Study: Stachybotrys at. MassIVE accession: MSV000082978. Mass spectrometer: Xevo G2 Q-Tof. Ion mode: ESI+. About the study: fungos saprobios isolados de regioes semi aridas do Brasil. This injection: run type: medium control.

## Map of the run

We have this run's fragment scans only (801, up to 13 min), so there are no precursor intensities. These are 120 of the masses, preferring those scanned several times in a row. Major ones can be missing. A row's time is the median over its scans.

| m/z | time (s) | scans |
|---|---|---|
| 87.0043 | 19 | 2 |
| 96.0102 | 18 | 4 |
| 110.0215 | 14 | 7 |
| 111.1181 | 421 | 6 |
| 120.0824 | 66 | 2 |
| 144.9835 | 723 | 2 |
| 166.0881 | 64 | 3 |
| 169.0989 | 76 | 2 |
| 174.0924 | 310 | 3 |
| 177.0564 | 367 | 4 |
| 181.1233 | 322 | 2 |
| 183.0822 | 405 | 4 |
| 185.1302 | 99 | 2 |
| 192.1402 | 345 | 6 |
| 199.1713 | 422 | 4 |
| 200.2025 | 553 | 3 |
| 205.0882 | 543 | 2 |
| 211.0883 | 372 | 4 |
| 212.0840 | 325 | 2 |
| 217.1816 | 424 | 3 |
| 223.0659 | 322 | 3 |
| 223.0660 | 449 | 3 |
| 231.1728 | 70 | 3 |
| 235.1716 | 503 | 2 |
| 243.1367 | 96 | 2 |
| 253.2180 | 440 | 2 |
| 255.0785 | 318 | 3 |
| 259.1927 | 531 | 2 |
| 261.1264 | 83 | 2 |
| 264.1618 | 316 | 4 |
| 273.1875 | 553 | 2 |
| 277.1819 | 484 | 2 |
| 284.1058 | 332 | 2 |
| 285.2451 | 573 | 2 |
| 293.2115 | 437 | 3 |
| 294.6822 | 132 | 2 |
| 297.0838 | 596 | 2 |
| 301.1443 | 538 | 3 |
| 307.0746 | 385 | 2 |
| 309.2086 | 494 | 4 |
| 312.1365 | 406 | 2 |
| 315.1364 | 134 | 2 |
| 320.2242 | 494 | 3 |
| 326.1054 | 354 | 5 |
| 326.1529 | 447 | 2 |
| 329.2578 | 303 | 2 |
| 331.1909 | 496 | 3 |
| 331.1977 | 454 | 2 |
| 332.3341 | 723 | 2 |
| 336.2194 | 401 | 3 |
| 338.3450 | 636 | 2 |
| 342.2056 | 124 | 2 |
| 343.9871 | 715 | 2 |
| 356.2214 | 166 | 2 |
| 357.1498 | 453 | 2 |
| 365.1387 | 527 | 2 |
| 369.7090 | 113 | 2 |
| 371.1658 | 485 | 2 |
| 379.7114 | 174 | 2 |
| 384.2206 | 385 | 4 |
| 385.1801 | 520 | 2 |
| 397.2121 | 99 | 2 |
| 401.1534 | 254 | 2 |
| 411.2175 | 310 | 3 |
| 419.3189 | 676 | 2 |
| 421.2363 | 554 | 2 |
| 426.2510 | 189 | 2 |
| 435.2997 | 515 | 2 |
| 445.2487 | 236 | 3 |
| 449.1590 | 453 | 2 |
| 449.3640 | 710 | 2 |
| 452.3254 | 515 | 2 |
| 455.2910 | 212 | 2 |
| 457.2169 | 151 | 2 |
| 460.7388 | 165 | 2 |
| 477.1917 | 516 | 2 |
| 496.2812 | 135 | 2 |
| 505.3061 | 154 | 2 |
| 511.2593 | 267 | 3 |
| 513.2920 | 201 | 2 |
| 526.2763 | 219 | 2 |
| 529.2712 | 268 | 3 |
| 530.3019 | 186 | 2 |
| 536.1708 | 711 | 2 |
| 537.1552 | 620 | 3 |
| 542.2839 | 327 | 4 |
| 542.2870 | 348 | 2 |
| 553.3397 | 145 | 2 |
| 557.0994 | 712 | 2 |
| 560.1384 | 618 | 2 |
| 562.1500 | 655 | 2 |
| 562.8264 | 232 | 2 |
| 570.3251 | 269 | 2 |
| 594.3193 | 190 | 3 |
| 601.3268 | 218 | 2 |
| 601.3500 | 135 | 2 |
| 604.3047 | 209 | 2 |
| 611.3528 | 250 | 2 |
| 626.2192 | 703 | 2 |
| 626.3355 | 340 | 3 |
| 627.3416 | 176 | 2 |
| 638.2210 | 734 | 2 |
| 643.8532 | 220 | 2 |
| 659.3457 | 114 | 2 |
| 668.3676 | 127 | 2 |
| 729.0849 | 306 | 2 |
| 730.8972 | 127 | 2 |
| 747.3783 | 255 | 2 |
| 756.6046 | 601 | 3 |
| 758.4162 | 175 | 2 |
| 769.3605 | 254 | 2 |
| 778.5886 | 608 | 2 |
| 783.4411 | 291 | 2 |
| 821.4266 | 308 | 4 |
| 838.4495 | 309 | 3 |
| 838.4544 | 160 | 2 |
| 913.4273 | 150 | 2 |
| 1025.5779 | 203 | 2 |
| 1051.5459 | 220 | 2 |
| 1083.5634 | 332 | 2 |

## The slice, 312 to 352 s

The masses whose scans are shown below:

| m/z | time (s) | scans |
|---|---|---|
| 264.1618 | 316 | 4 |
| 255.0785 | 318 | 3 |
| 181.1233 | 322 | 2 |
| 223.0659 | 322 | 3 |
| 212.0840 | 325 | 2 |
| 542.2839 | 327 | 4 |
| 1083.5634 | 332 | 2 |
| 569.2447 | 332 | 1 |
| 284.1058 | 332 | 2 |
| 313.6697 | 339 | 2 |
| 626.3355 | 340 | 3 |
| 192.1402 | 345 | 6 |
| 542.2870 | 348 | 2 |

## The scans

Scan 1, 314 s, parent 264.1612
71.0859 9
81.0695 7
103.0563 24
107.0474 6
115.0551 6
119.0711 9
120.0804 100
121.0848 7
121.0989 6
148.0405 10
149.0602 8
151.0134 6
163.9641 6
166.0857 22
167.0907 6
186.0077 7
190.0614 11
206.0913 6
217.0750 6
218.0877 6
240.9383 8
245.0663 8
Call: [M+H]+ of C15H21NO3; a weak lead is Phe-C6:0, CCCCCC(=O)NC(Cc1ccccc1)C(=O)O or something close to it. Likely class: Carboxylic acids and derivatives.
Peaks:
- m/z 71.0859 C5H11+
- m/z 81.0695 C6H9+
- m/z 115.0551 C9H7+
- m/z 119.0711 C5H11O3+
- m/z 120.0804 C8H10N+
- m/z 149.0602 C9H9O2+
- m/z 166.0857 C9H12NO2+ (loss of C6H10O)
- m/z 190.0614 C11H10O3+•
Chance of each structure for C15H21NO3 [M+H]+:
- Phe-C6:0, CCCCCC(=O)NC(Cc1ccccc1)C(=O)O (43%)
- 2-(4-methylpentanoylamino)-3-phenylpropanoic acid, CC(C)CCC(=O)NC(Cc1ccccc1)C(=O)O (19%)
- something else (38%)

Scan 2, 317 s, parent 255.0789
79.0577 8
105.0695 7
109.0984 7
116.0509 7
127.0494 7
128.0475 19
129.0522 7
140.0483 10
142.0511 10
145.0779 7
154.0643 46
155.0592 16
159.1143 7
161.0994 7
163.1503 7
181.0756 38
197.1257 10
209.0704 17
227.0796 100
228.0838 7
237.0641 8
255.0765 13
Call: Ion C14H11N2O3+, likely [M+H]+ of C14H10N2O3; structure open.

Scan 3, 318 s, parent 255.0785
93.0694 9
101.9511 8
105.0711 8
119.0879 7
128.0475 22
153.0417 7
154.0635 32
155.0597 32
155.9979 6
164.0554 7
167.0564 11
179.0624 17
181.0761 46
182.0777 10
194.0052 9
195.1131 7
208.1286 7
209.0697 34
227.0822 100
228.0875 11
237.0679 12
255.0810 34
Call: Ion C14H11N2O3+, likely [M+H]+ of C14H10N2O3; structure open.
Peaks:
- m/z 155.0597 C10H7N2+
- m/z 181.0761 C12H9N2+ (loss of C2H2O3)
- m/z 209.0697 C13H9N2O+ (loss of CH2O2)
- m/z 227.0822 C13H11N2O2+ (loss of CO)

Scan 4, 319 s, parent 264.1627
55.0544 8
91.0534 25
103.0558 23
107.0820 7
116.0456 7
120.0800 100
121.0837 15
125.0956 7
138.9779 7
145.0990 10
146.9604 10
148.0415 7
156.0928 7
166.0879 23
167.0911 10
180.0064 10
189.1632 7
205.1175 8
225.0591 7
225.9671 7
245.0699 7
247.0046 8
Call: Ion C15H22NO3+, likely [M+H]+ of C15H21NO3; structure open. Likely class: Carboxylic acids and derivatives.
Peaks:
- m/z 55.0544 C4H7+
- m/z 91.0534 C7H7+
- m/z 120.0800 C8H10N+
- m/z 125.0956 C8H13O+
- m/z 189.1632 C14H21+ (loss of CHNO3)
Chance of each structure for C15H21NO3 [M+H]+:
- 2-(4-methylpentanoylamino)-3-phenylpropanoic acid, CC(C)CCC(=O)NC(Cc1ccccc1)C(=O)O (14%)
- Phe-C6:0, CCCCCC(=O)NC(Cc1ccccc1)C(=O)O (13%)
- something else (73%)

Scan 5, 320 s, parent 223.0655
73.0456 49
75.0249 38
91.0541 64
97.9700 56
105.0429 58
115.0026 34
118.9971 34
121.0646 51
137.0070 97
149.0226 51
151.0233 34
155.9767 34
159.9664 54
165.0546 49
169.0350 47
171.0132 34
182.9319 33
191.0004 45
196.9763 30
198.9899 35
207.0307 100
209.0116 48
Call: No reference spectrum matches. Formula: undetermined.

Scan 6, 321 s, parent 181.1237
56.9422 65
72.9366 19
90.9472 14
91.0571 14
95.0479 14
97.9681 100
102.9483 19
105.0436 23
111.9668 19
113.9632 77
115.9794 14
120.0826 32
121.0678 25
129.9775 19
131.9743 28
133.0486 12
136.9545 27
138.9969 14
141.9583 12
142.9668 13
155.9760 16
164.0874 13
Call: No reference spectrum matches. Formula: undetermined.

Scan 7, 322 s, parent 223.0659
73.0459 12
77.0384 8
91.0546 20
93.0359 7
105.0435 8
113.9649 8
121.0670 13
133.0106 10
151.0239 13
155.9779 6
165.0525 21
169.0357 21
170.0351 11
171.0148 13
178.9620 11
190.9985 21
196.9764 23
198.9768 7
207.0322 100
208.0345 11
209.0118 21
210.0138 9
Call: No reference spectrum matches. Formula: undetermined.

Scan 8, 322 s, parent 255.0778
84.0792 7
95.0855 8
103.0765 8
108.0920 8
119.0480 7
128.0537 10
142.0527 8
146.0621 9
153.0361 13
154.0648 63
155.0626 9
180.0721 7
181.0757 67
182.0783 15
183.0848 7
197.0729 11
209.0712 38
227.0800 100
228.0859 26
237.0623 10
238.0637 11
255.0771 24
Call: Ion C14H11N2O3+, likely [M+H]+ of C14H10N2O3; structure open.
Peaks:
- m/z 119.0480 C8H7O+
- m/z 154.0648 C11H8N+
- m/z 181.0757 C12H9N2+ (loss of C2H2O3)
- m/z 209.0712 C13H9N2O+ (loss of CH2O2)
- m/z 227.0800 C13H11N2O2+ (loss of CO)
- m/z 255.0771 C14H11N2O3+ precursor

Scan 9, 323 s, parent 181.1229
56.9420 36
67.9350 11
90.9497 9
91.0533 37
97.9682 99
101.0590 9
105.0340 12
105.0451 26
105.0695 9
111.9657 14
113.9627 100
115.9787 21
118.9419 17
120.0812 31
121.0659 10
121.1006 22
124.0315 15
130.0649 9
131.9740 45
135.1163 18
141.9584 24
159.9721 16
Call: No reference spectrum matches. Formula: undetermined. Precursor loses CH2O2 to 135.1163, C2H4O2 to 121.1006. Low-mass fragments fit 135.1163 C10H15+, 121.1006 C9H13+, 120.0812 C8H10N+, 105.0695 C8H9+. Commonly read as 120.0812 (phenylalanine immonium), though other structures fit.

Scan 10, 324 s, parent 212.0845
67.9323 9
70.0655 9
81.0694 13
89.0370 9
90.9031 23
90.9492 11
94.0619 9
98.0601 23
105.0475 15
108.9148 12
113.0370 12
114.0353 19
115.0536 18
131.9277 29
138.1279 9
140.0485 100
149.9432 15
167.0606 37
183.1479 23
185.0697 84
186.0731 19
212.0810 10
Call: Ion C12H10N3O+, likely [M+H]+ of C12H9N3O; structure open. This scan alone may not settle the call.
Peaks:
- m/z 115.0536 C9H7+ (loss of C3H3N3O)
- m/z 140.0485 C10H6N+ (loss of C2H4N2O)
- m/z 167.0606 C11H7N2+ (loss of CH3NO)
- m/z 185.0697 C11H9N2O+ (loss of HCN)
- m/z 212.0810 C12H10N3O+ precursor

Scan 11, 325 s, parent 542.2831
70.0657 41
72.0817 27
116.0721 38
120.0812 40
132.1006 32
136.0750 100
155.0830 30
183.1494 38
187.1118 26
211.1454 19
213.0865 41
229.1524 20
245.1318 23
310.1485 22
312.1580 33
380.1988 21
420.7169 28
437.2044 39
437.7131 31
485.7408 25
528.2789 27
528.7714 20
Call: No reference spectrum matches. Formula: undetermined. Low-mass fragments fit 120.0812 C8H10N+, 72.0817 C4H10N+, 70.0657 C4H8N+. Commonly read as 120.0812 (phenylalanine immonium), 70.0657 (proline immonium), though other structures fit.

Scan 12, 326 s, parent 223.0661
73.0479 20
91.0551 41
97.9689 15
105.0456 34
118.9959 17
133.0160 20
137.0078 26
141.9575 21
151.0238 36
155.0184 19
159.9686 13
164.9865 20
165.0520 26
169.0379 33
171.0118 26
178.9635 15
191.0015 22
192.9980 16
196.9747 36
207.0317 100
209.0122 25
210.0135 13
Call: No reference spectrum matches. Formula: undetermined. Low-mass fragments fit 91.0551 C7H7+. Commonly read as 91.0551 (benzyl or tropylium), though other structures fit.

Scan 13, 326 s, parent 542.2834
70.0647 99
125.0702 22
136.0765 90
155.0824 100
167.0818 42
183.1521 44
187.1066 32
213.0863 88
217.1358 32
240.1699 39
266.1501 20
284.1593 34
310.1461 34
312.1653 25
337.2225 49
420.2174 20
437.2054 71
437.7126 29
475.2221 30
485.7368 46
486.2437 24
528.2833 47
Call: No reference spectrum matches. Formula: undetermined. Low-mass fragments fit 136.0765 C8H10NO+, 70.0647 C4H8N+. Commonly read as 136.0765 (tyrosine immonium), 70.0647 (proline immonium), though other structures fit.

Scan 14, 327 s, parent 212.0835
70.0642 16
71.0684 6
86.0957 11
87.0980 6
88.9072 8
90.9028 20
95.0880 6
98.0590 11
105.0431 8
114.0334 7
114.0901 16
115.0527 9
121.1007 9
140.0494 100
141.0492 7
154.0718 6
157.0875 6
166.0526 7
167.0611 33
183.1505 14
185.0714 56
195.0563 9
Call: Ion C12H10N3O+, likely [M+H]+ of C12H9N3O; structure open.
Peaks:
- m/z 140.0494 C10H6N+ (loss of C2H4N2O)
- m/z 167.0611 C11H7N2+ (loss of CH3NO)
- m/z 185.0714 C11H9N2O+ (loss of HCN)
- m/z 195.0563 C12H7N2O+ (loss of NH3)

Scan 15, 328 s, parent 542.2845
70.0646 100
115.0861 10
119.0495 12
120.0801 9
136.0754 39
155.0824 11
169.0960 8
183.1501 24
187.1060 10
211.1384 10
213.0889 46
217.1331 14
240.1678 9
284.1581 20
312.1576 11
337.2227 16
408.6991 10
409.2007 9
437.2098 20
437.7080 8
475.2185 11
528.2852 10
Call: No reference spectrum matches. Formula: undetermined. Low-mass fragments fit 120.0801 C8H10N+, 115.0861 C5H11N2O+, 70.0646 C4H8N+. Commonly read as 70.0646 (proline immonium), though other structures fit.

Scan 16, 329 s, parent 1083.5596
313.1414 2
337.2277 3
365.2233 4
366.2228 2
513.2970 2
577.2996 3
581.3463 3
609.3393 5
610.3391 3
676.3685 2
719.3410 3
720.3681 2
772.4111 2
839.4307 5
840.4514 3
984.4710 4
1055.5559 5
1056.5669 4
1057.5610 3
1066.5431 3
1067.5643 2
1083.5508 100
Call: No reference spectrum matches. Formula: undetermined. Precursor loses CO to 1055.5559.

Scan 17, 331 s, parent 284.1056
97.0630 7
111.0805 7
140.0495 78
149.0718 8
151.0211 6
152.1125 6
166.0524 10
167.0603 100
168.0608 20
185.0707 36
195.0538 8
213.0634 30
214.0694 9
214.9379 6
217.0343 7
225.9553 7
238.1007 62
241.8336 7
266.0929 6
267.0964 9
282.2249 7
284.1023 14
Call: Tentatively 2-(9H-pyrido[3,4-b]indole-3-carbonylamino)propanoic acid, CC(NC(=O)c1cc2c(cn1)[nH]c1ccccc12)C(=O)O (C15H13N3O3, [M+H]+).
Peaks:
- m/z 140.0495 C10H6N+
- m/z 149.0718 C8H9N2O+
- m/z 166.0524 C11H6N2+•
- m/z 167.0603 C11H7N2+
- m/z 185.0707 C11H9N2O+ (loss of C4H5NO2)
- m/z 195.0538 C12H7N2O+ (loss of C3H7NO2)
- m/z 266.0929 C15H12N3O2+ (loss of H2O)
- m/z 284.1023 C15H14N3O3+ precursor
Chance of each structure for C15H13N3O3 [M+H]+:
- 2-(9H-pyrido[3,4-b]indole-3-carbonylamino)propanoic acid, CC(NC(=O)c1cc2c(cn1)[nH]c1ccccc12)C(=O)O (58%)
- CC(NC(=O)c1nccc2c1[nH]c1ccccc12)C(=O)O (in silico) (5%)
- something else (37%)

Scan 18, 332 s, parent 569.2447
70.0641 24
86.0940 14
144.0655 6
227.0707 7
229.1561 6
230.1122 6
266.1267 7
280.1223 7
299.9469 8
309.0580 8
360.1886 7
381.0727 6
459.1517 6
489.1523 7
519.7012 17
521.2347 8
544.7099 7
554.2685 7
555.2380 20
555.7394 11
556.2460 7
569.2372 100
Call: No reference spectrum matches. Formula: undetermined. Precursor loses CH4S to 521.2347. Low-mass fragments fit 144.0655 C6H10NO3+, 70.0641 C4H8N+. Commonly read as 70.0641 (proline immonium), though other structures fit.

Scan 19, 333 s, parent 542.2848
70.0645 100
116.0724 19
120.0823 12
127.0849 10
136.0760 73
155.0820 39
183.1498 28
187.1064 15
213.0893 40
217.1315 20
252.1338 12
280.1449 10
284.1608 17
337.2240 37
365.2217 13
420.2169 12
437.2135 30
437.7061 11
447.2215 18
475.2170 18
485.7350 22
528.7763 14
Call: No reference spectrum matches. Formula: undetermined. Low-mass fragments fit 136.0760 C8H10NO+, 70.0645 C4H8N+. Commonly read as 136.0760 (tyrosine immonium), 70.0645 (proline immonium), though other structures fit.

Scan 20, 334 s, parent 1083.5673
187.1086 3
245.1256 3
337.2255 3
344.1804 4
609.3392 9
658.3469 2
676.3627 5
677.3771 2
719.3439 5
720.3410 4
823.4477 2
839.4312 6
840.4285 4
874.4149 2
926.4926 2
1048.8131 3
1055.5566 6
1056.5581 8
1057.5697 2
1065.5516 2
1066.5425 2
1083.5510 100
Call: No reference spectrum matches. Formula: undetermined. Precursor loses CO to 1055.5566.

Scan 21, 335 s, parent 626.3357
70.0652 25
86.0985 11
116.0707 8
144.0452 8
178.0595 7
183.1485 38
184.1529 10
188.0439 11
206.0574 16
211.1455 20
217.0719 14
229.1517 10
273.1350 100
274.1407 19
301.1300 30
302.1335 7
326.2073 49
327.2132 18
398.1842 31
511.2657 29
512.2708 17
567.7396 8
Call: Ion C31H44N7O7+, likely [M+H]+ of C31H43N7O7; structure open.
Peaks:
- m/z 70.0652 C4H8N+
- m/z 116.0707 C5H10NO2+
- m/z 144.0452 C9H6NO+
- m/z 183.1485 C10H19N2O+
- m/z 273.1350 C14H17N4O2+
- m/z 301.1300 C15H17N4O3+
- m/z 398.1842 C20H24N5O4+
- m/z 512.2708 C26H36N6O5+•

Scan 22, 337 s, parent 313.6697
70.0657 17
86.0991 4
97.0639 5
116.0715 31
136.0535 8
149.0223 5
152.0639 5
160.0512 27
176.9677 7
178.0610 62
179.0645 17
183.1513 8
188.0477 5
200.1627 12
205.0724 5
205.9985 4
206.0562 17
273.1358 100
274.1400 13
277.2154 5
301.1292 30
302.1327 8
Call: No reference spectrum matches. Formula: undetermined. Low-mass fragments fit 70.0657 C4H8N+. Commonly read as 70.0657 (proline immonium), though other structures fit.

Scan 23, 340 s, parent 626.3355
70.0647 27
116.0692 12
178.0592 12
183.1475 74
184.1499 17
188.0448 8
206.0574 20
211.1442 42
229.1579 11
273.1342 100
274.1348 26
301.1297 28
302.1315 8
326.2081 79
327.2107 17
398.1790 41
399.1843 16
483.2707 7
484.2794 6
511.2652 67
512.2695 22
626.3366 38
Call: Ion C31H44N7O7+, likely [M+H]+ of C31H43N7O7; structure open.
Peaks:
- m/z 70.0647 C4H8N+
- m/z 188.0448 C9H6N3O2+
- m/z 211.1442 C11H19N2O2+
- m/z 229.1579 C16H21O+
- m/z 398.1790 C15H24N7O6+

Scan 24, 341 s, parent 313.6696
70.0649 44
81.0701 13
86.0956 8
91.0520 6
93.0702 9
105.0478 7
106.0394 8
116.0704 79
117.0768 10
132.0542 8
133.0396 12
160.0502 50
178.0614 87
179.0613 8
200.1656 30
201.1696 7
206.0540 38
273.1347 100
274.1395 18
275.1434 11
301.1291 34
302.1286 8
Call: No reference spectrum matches. Formula: undetermined. Low-mass fragments fit 106.0394 C5H4N3+, 93.0702 C7H9+, 86.0956 C5H12N+, 81.0701 C6H9+, 70.0649 C4H8N+. Commonly read as 70.0649 (proline immonium), though other structures fit.

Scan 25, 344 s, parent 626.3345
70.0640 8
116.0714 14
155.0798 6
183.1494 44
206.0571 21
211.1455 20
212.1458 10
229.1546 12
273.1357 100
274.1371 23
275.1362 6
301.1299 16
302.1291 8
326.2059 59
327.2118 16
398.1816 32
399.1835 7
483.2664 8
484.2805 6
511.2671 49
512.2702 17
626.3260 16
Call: Ion C31H44N7O7+, likely [M+H]+ of C31H43N7O7; structure open.
Peaks:
- m/z 70.0640 C4H8N+
- m/z 116.0714 C5H10NO2+
- m/z 183.1494 C10H19N2O+
- m/z 229.1546 C11H21N2O3+
- m/z 302.1291 C19H16N3O+
- m/z 326.2059 C16H28N3O4+
- m/z 398.1816 C20H24N5O4+
- m/z 626.3260 C31H44N7O7+ precursor

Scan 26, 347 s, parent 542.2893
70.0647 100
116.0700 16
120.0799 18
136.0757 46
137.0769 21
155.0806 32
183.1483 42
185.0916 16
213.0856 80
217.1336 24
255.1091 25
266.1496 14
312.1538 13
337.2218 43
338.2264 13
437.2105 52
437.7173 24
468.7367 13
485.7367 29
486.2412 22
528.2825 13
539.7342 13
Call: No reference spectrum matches. Formula: undetermined. Low-mass fragments fit 116.0700 C5H10NO2+, 70.0647 C4H8N+. Commonly read as 70.0647 (proline immonium), though other structures fit.

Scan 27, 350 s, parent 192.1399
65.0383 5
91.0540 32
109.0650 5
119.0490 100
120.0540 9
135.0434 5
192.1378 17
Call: The ion is C12H18NO+. Likely class: Benzene and substituted derivatives.
Peaks:
- m/z 65.0383 C5H5+
- m/z 91.0540 C7H7+
- m/z 109.0650 C7H9O+ (loss of C5H9N)
- m/z 119.0490 C8H7O+ (loss of C4H11N)
- m/z 192.1378 C12H18NO+ precursor

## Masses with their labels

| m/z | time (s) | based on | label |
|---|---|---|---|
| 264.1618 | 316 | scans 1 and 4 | tentatively Phe-C6:0 or an isomer, C15H21NO3 [M+H]+ |
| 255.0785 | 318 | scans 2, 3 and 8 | probably C14H10N2O3 [M+H]+ |
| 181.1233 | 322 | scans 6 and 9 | no label |
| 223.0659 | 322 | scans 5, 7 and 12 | no label |
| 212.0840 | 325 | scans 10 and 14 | probably C12H9N3O [M+H]+ |
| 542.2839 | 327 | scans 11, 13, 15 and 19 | no label |
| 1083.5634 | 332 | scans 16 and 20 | no label |
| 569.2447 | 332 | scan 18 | no label |
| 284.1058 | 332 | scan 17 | tentatively 2-(9H-pyrido[3,4-b]indole-3-carbonylamino)propanoic acid, C15H13N3O3 [M+H]+ |
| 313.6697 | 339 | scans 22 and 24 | no label |
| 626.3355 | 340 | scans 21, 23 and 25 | probably C31H43N7O7 [M+H]+ |
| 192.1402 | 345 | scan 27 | C12H18NO+ |
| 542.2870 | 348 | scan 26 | no label |